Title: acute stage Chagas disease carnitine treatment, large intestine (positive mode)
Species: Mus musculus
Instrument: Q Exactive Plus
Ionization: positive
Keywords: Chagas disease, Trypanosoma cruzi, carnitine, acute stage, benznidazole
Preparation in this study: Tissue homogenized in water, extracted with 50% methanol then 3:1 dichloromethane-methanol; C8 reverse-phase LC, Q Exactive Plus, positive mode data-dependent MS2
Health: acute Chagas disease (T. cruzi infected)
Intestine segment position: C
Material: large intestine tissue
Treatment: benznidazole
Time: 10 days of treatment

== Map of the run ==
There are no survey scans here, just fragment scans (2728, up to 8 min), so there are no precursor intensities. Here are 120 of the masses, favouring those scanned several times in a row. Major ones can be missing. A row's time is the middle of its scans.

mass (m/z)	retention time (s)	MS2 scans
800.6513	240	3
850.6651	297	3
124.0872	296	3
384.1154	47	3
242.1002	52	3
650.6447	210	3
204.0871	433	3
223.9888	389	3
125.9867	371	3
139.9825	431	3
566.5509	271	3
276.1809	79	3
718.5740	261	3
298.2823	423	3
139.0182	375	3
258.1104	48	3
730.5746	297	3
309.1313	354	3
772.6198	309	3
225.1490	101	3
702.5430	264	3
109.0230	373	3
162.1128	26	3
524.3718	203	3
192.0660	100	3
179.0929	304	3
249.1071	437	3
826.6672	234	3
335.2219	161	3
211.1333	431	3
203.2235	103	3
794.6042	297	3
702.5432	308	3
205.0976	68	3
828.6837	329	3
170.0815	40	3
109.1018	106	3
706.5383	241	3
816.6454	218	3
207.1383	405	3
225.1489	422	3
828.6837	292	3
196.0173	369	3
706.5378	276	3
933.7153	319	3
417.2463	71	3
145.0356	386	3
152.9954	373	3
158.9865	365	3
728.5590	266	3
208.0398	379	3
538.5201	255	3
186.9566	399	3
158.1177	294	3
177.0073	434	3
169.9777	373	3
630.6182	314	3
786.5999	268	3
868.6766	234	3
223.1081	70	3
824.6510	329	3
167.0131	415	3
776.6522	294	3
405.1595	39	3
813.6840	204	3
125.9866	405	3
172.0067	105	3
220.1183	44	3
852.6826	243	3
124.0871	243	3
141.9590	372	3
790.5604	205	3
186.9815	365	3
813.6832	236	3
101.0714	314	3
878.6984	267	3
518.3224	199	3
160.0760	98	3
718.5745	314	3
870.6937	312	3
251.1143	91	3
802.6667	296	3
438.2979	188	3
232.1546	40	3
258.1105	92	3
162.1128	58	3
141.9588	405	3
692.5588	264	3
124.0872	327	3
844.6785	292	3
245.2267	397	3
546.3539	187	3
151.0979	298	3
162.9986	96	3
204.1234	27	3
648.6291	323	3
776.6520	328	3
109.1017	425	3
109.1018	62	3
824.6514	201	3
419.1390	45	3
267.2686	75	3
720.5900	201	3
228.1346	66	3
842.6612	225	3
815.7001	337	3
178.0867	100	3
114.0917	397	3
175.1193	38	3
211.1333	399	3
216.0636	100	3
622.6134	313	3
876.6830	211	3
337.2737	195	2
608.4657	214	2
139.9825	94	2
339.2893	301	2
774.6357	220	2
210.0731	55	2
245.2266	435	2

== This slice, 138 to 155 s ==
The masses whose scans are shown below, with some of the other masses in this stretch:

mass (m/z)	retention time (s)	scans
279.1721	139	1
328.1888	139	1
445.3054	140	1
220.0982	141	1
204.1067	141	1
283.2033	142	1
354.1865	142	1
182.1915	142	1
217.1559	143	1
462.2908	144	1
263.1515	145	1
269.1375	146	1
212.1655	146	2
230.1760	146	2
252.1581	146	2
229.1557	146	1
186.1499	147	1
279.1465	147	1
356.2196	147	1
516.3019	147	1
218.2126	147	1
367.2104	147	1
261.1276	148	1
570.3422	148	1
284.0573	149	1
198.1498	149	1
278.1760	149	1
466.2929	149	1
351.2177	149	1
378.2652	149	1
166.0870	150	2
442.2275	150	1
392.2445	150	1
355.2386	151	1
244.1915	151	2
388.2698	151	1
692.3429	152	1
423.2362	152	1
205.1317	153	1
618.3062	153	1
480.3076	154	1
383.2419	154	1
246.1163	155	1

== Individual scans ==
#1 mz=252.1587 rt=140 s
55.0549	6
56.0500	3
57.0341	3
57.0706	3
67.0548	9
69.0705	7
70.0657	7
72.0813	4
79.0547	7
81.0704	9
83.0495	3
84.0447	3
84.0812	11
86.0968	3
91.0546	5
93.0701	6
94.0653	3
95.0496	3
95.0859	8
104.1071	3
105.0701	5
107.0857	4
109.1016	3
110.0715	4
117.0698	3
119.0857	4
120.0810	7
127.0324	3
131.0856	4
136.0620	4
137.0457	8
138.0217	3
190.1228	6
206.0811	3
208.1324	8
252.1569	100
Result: Ion formula probably C12H23NNaO3+. This ion alone may not settle the call.
Annotated peaks: 252.1569 C12H23NNaO3+ precursor; 208.1324 C10H19NNaO2+ (C2H4O lost); 131.0856 C10H11+; 120.0810 C8H10N+; 119.0857 C9H11+; 117.0698 C9H9+; 109.1016 C8H13+; 107.0857 C8H11+; 105.0701 C8H9+; 104.1071 C5H14NO+; 95.0859 C7H11+; 95.0496 C6H7O+; 94.0653 C6H8N+; 93.0701 C7H9+; 91.0546 C7H7+; 86.0968 C5H12N+; 84.0812 C5H10N+; 84.0447 C4H6NO+; 83.0495 C5H7O+; 81.0704 C6H9+; 79.0547 C6H7+; 72.0813 C4H10N+; 70.0657 C4H8N+; 69.0705 C5H9+; 67.0548 C5H7+; 57.0706 C4H9+; 57.0341 C3H5O+; 56.0500 C3H6N+; 55.0549 C4H7+

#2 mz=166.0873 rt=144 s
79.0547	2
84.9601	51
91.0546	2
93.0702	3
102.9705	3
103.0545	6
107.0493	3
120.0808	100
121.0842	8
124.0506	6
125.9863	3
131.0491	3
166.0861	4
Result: [M+H]+ of C9H11NO2; best candidate, uncertain: Phenylalanine, NC(Cc1ccccc1)C(=O)O.
Annotated peaks: 166.0861 C9H12NO2+ precursor; 120.0808 C8H10N+ (CH2O2 lost); 103.0545 C8H7+ (CH5NO2 lost)
Structure candidates for C9H11NO2 [M+H]+, most likely first: 56% Phenylalanine, NC(Cc1ccccc1)C(=O)O; 44% none of these

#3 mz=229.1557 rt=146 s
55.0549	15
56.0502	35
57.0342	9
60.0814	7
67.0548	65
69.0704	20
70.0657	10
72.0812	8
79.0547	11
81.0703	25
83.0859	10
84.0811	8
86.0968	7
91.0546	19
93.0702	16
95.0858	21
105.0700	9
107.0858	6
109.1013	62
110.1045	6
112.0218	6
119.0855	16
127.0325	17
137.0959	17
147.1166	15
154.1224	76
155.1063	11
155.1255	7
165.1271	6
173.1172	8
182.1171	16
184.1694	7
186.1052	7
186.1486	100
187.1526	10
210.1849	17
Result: Ion formula probably C14H22NaO+. This ion alone may not settle the call.
Annotated peaks: 165.1271 C11H17O+ (C3H5Na lost); 147.1166 C11H15+ (C3H7NaO lost); 137.0959 C9H13O+ (C5H9Na lost); 119.0855 C9H11+; 109.1013 C8H13+; 107.0858 C8H11+; 105.0700 C8H9+; 95.0858 C7H11+; 93.0702 C7H9+; 91.0546 C7H7+; 83.0859 C6H11+; 81.0703 C6H9+; 79.0547 C6H7+; 69.0704 C5H9+; 67.0548 C5H7+; 57.0342 C3H5O+; 55.0549 C4H7+

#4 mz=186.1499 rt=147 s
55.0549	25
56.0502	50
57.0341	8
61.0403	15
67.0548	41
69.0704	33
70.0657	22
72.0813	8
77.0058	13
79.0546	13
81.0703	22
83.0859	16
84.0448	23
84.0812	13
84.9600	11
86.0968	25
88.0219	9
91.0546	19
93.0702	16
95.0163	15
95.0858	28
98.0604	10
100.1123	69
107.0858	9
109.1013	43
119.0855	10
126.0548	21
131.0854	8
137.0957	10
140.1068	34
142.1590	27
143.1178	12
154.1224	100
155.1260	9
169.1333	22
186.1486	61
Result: Ion formula probably C10H20NO2+.
Annotated peaks: 186.1486 C10H20NO2+ precursor; 154.1224 C9H16NO+ (CH4O lost); 142.1590 C9H20N+ (CO2 lost); 140.1068 C8H14NO+ (C2H6O lost); 137.0957 C9H13O+; 119.0855 C9H11+; 109.1013 C8H13+ (C2H7NO2 lost); 107.0858 C8H11+; 100.1123 C6H14N+ (C4H6O2 lost); 98.0604 C5H8NO+ (C5H12O lost); 95.0858 C7H11+ (C3H9NO2 lost); 93.0702 C7H9+; 91.0546 C7H7+; 86.0968 C5H12N+; 84.0812 C5H10N+; 84.0448 C4H6NO+; 83.0859 C6H11+; 81.0703 C6H9+; 79.0546 C6H7+; 72.0813 C4H10N+; 70.0657 C4H8N+; 69.0704 C5H9+; 67.0548 C5H7+; 57.0341 C3H5O+; 56.0502 C3H6N+; 55.0549 C4H7+

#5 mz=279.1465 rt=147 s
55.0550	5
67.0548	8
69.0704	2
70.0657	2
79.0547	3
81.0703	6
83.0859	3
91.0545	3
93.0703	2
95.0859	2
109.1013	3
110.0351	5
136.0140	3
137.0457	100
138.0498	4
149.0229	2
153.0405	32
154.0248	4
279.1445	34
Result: Small ions: 110.0351 C4H4N3O+, 81.0703 C6H9+, 67.0548 C5H7+, 55.0550 C4H7+.

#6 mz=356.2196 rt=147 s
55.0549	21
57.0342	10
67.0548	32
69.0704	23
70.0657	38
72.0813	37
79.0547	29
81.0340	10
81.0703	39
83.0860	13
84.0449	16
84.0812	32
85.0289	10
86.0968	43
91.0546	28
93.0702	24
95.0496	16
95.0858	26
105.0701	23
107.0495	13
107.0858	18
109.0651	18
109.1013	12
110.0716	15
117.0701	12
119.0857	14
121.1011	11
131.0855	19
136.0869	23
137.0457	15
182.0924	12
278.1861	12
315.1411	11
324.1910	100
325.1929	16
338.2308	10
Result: Ion formula probably C20H31NNaO3+. This ion alone may not settle the call.
Annotated peaks: 131.0855 C10H11+; 121.1011 C9H13+; 119.0857 C9H11+; 117.0701 C9H9+; 109.1013 C8H13+; 109.0651 C7H9O+; 107.0858 C8H11+; 107.0495 C7H7O+; 105.0701 C8H9+; 95.0858 C7H11+; 95.0496 C6H7O+; 93.0702 C7H9+; 91.0546 C7H7+; 86.0968 C5H12N+; 85.0289 C4H5O2+; 84.0812 C5H10N+; 84.0449 C4H6NO+; 83.0860 C6H11+; 81.0703 C6H9+; 81.0340 C5H5O+; 79.0547 C6H7+; 72.0813 C4H10N+; 70.0657 C4H8N+; 69.0704 C5H9+; 67.0548 C5H7+; 57.0342 C3H5O+; 55.0549 C4H7+

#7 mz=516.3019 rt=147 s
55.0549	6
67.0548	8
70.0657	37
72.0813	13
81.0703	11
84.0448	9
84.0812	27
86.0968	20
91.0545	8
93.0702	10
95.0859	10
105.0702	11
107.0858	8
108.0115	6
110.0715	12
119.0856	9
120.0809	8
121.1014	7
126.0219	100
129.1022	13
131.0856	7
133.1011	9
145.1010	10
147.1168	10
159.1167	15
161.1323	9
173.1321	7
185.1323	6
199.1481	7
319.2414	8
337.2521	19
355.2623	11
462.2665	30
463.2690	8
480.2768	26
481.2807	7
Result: Ion C26H46NO7S+, likely [M+H]+ of C26H45NO7S; structure open. Likely class: Steroids and steroid derivatives.
Annotated peaks: 480.2768 C26H42NO5S+ (2 H2O lost); 462.2665 C26H40NO4S+ (3 H2O lost); 355.2623 C24H35O2+; 337.2521 C24H33O+; 319.2414 C24H31+; 199.1481 C15H19+; 185.1323 C14H17+; 173.1321 C13H17+; 161.1323 C12H17+; 159.1167 C12H15+; 147.1168 C11H15+; 145.1010 C11H13+; 133.1011 C10H13+; 131.0856 C10H11+; 126.0219 C2H8NO3S+; 121.1014 C9H13+; 120.0809 C8H10N+; 119.0856 C9H11+; 108.0115 C2H6NO2S+; 107.0858 C8H11+; 105.0702 C8H9+; 95.0859 C7H11+; 93.0702 C7H9+; 91.0545 C7H7+; 86.0968 C5H12N+; 84.0812 C5H10N+; 84.0448 C4H6NO+; 81.0703 C6H9+; 72.0813 C4H10N+; 70.0657 C4H8N+; 67.0548 C5H7+; 55.0549 C4H7+
Structure candidates for C26H45NO7S [M+H]+, most likely first: 8% CC(CCC(=O)NCCS(=O)(=O)O)C1CCC2C3(O)CCC4CC(O)CCC4(C)C3CC(O)C12C; 3% taurohyocholic acid, CC(CCC(=O)NCCS(=O)(=O)O)C1CCC2C3C(O)C(O)C4CC(O)CCC4(C)C3CCC12C; 89% none of these

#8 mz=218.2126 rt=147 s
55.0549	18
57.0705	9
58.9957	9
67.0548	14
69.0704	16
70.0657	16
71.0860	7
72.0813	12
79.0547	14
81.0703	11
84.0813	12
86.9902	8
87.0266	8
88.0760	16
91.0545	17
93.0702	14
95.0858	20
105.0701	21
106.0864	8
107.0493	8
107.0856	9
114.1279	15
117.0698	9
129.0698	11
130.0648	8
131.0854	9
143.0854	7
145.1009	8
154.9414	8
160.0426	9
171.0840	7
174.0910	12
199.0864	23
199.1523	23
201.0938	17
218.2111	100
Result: Ion formula probably C12H28NO2+. This scan alone may not settle the call.
Annotated peaks: 218.2111 C12H28NO2+ precursor; 107.0856 C8H11+; 95.0858 C7H11+; 93.0702 C7H9+; 81.0703 C6H9+; 79.0547 C6H7+; 71.0860 C5H11+; 69.0704 C5H9+; 67.0548 C5H7+; 57.0705 C4H9+; 55.0549 C4H7+

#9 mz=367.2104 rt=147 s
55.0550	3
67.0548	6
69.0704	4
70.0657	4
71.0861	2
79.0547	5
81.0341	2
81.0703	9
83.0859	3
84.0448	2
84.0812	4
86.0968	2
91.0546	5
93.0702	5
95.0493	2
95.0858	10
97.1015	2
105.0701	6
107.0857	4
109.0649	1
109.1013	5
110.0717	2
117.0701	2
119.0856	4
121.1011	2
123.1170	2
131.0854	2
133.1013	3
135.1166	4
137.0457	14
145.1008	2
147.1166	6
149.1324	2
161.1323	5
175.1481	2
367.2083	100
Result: Small ions: 161.1323 C12H17+, 149.1324 C11H17+, 147.1166 C11H15+, 145.1008 C11H13+, 135.1166 C10H15+, 133.1013 C10H13+, 131.0854 C10H11+, 123.1170 C9H15+, 121.1011 C9H13+, 119.0856 C9H11+, 117.0701 C9H9+, 109.1013 C8H13+, 107.0857 C8H11+, 105.0701 C8H9+, 97.1015 C7H13+, 95.0858 C7H11+, 93.0702 C7H9+, 91.0546 C7H7+, 86.0968 C5H12N+, 84.0812 C5H10N+, 84.0448 C4H6NO+, 83.0859 C6H11+, 81.0703 C6H9+, 81.0341 C5H5O+, 79.0547 C6H7+, 71.0861 C5H11+, 70.0657 C4H8N+, 69.0704 C5H9+, 67.0548 C5H7+, 55.0550 C4H7+. Often a marker: 91.0546 (benzyl or tropylium), 86.0968 (leucine or isoleucine immonium), 84.0812 (lysine or pipecolate immonium); isomers are possible.

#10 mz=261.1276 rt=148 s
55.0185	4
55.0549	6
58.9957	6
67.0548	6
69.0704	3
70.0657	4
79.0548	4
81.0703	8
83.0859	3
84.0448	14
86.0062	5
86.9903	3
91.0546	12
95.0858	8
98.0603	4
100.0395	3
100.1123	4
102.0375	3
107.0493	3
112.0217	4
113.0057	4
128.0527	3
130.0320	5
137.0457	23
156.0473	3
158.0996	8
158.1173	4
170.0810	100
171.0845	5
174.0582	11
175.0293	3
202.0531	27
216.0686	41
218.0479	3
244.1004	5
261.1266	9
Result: Tentative formulas, best first: C11H21N2O3S+ 0.72. Top candidate: [M+H]+ of C11H20N2O3S. Assuming C11H21N2O3S+: assigned product ions: 244.1004 C11H18NO3S+, 216.0686 C9H14NO3S+, 202.0531 C8H12NO3S+, 174.0582 C7H12NO2S+, 170.0810 C8H12NO3+, 158.1173 C8H16NO2+, 158.0996 C8H16NS+, 130.0320 C5H8NOS+, 98.0603 C5H8NO+, 95.0858 C7H11+, 91.0546 C7H7+, 86.0062 C3H4NS+, 84.0448 C4H6NO+, 81.0703 C6H9+, 79.0548 C6H7+, 67.0548 C5H7+, 58.9957 C2H3S+, 55.0549 C4H7+.

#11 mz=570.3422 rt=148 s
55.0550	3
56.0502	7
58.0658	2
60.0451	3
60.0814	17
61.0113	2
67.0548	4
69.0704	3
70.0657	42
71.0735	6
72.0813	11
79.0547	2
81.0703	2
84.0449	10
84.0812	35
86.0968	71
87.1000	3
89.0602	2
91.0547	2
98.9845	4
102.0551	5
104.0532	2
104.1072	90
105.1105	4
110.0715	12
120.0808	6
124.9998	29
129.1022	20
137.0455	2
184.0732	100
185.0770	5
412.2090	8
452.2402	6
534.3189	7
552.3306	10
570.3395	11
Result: Tentatively the lipid LPC 18:1;O3 (C26H52NO10P, [M+H]+).
Annotated peaks: 570.3395 C26H53NO10P+ precursor; 552.3306 C26H51NO9P+ (H2O lost); 534.3189 C26H49NO8P+ (2 H2O lost); 452.2402 C20H39NO8P+; 412.2090 C17H35NO8P+; 184.0732 C5H15NO4P+; 124.9998 C2H6O4P+; 120.0808 C8H10N+; 104.1072 C5H14NO+; 102.0551 C4H8NO2+; 86.0968 C5H12N+; 84.0812 C5H10N+; 84.0449 C4H6NO+; 72.0813 C4H10N+; 70.0657 C4H8N+; 60.0814 C3H10N+; 56.0502 C3H6N+

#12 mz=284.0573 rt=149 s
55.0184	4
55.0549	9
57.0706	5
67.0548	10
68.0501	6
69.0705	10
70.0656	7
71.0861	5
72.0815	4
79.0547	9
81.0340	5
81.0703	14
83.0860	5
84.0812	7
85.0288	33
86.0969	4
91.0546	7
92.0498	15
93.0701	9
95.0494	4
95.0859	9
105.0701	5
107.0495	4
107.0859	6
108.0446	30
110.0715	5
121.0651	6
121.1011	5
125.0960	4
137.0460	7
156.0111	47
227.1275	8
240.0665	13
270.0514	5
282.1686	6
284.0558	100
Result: Tentative formulas, best first: C10H13F3NO3S+ 0.28. Small ions: 121.1011 C9H13+, 121.0651 C8H9O+, 107.0859 C8H11+, 107.0495 C7H7O+, 105.0701 C8H9+, 95.0859 C7H11+, 95.0494 C6H7O+, 93.0701 C7H9+, 92.0498 C6H6N+, 91.0546 C7H7+, 85.0288 C4H5O2+, 84.0812 C5H10N+, 83.0860 C6H11+, 81.0703 C6H9+, 81.0340 C5H5O+, 79.0547 C6H7+, 72.0815 C4H10N+, 71.0861 C5H11+, 70.0656 C4H8N+, 69.0705 C5H9+, 68.0501 C4H6N+, 67.0548 C5H7+, 57.0706 C4H9+, 55.0549 C4H7+, 55.0184 C3H3O+. Often a marker: 84.0812 (lysine or pipecolate immonium); isomers are possible.

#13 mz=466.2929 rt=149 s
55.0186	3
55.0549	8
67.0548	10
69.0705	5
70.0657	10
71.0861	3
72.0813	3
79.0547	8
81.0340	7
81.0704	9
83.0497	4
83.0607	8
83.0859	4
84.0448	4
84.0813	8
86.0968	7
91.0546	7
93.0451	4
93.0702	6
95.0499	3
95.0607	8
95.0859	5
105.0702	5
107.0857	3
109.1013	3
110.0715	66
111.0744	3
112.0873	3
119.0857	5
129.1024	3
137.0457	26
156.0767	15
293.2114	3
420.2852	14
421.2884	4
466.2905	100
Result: Ion formula probably C24H40N3O6+.
Annotated peaks: 466.2905 C24H40N3O6+ precursor; 420.2852 C23H38N3O4+ (CH2O2 lost); 293.2114 C18H29O3+; 156.0767 C6H10N3O2+; 137.0457 C4H9O5+; 129.1024 C6H13N2O+; 119.0857 C9H11+; 112.0873 C5H10N3+; 110.0715 C5H8N3+; 109.1013 C8H13+; 107.0857 C8H11+; 105.0702 C8H9+; 95.0859 C7H11+; 95.0607 C5H7N2+; 95.0499 C6H7O+; 93.0702 C7H9+; 93.0451 C5H5N2+; 91.0546 C7H7+; 86.0968 C5H12N+; 84.0813 C5H10N+; 84.0448 C4H6NO+; 83.0859 C6H11+; 83.0607 C4H7N2+; 83.0497 C5H7O+; 81.0704 C6H9+; 81.0340 C5H5O+; 79.0547 C6H7+; 72.0813 C4H10N+; 71.0861 C5H11+; 70.0657 C4H8N+; 69.0705 C5H9+; 67.0548 C5H7+; 55.0549 C4H7+; 55.0186 C3H3O+

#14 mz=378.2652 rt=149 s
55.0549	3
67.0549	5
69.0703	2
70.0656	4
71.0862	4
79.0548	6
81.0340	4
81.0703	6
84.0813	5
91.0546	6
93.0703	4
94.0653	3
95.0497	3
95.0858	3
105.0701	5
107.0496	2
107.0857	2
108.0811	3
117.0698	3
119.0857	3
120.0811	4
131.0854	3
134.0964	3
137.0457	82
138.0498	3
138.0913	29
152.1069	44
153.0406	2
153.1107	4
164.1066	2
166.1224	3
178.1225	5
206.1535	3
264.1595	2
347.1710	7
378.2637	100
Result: Small ions: 105.0701 C8H9+, 93.0703 C7H9+, 91.0546 C7H7+, 84.0813 C5H10N+, 81.0703 C6H9+, 79.0548 C6H7+, 70.0656 C4H8N+, 67.0549 C5H7+.

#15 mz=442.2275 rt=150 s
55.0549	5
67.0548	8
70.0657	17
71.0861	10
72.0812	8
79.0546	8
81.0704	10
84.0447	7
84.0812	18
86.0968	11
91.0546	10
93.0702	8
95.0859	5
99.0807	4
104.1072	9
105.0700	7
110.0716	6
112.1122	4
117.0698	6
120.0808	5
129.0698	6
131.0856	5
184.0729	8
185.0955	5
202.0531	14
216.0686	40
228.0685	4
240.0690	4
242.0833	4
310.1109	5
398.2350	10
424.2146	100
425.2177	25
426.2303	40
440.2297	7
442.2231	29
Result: Tentative formulas, best first: C22H36NO6S+ 0.18. Small ions: 131.0856 C10H11+, 129.0698 C10H9+, 120.0808 C8H10N+, 117.0698 C9H9+, 110.0716 C5H8N3+, 105.0700 C8H9+, 104.1072 C5H14NO+, 95.0859 C7H11+, 93.0702 C7H9+, 91.0546 C7H7+, 86.0968 C5H12N+, 84.0812 C5H10N+, 84.0447 C4H6NO+, 81.0704 C6H9+, 79.0546 C6H7+, 72.0812 C4H10N+, 71.0861 C5H11+, 70.0657 C4H8N+, 67.0548 C5H7+. Often a marker: 84.0812 (lysine or pipecolate immonium), 70.0657 (proline immonium); isomers are possible.

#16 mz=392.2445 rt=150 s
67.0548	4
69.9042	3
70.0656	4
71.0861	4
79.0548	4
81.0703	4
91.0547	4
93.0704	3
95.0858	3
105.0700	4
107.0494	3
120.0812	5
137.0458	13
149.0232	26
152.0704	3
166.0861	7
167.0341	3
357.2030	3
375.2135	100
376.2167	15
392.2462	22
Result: Ion formula probably C22H34NO5+.

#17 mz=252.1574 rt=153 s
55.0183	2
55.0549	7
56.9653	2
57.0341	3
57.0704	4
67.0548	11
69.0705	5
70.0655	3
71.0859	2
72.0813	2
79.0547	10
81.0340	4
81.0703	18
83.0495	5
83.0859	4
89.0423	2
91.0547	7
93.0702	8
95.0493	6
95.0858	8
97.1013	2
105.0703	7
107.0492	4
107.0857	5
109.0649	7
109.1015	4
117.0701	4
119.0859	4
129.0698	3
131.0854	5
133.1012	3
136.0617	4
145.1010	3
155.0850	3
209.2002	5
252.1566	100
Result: Ion formula probably C12H23NNaO3+. This ion alone may not settle the call.
Annotated peaks: 252.1566 C12H23NNaO3+ precursor; 145.1010 C11H13+; 133.1012 C10H13+; 131.0854 C10H11+; 129.0698 C10H9+; 119.0859 C9H11+; 117.0701 C9H9+; 109.1015 C8H13+; 109.0649 C7H9O+; 107.0857 C8H11+; 107.0492 C7H7O+; 105.0703 C8H9+; 97.1013 C7H13+; 95.0858 C7H11+; 95.0493 C6H7O+; 93.0702 C7H9+; 91.0547 C7H7+; 83.0859 C6H11+; 83.0495 C5H7O+; 81.0703 C6H9+; 81.0340 C5H5O+; 79.0547 C6H7+; 72.0813 C4H10N+; 71.0859 C5H11+; 70.0655 C4H8N+; 69.0705 C5H9+; 67.0548 C5H7+; 57.0704 C4H9+; 57.0341 C3H5O+; 55.0549 C4H7+; 55.0183 C3H3O+

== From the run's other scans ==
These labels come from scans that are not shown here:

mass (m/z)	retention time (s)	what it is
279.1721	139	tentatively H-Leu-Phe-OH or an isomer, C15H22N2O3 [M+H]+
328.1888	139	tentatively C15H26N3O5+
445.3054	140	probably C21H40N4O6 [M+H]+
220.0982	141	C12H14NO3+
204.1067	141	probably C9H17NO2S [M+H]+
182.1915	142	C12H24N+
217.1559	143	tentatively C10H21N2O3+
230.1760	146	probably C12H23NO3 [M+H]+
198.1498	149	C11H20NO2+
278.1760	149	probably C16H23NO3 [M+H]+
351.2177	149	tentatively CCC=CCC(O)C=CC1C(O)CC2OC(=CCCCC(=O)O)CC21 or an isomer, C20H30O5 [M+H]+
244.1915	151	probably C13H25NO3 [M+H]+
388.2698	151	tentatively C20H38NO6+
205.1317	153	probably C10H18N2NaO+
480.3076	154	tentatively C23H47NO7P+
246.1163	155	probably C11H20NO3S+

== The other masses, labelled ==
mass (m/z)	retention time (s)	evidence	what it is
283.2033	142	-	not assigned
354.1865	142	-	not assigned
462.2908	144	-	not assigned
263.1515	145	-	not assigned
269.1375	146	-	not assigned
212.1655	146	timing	probably [M+H-H2O]+ of the molecule that gives 230.1760 (C12H23NO3)
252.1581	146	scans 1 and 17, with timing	probably [M+Na]+ of the molecule that gives 230.1760 (C12H23NO3)
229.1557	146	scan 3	tentatively C14H22NaO+
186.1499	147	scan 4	tentatively C10H20NO2+
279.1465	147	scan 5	not assigned
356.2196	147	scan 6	tentatively C20H31NNaO3+
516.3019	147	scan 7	probably C26H45NO7S [M+H]+
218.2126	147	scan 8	tentatively C12H28NO2+
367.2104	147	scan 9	not assigned
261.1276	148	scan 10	not assigned
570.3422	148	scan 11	tentatively LPC 18:1;O3, C26H52NO10P [M+H]+
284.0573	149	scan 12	not assigned
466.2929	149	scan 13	tentatively C24H40N3O6+
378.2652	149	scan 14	not assigned
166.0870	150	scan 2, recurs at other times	tentatively Phenylalanine, C9H11NO2 [M+H]+ (perhaps background, or a peak's tail)
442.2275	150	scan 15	not assigned
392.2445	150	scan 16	tentatively C22H34NO5+
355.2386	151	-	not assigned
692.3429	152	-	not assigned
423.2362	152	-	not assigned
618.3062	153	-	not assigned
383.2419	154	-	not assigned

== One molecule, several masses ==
- At 146 s, 3 masses probably come from one molecule, C12H23NO3: 230.1760 [M+H]+, 252.1581 [M+Na]+ and 212.1655 [M+H-H2O]+.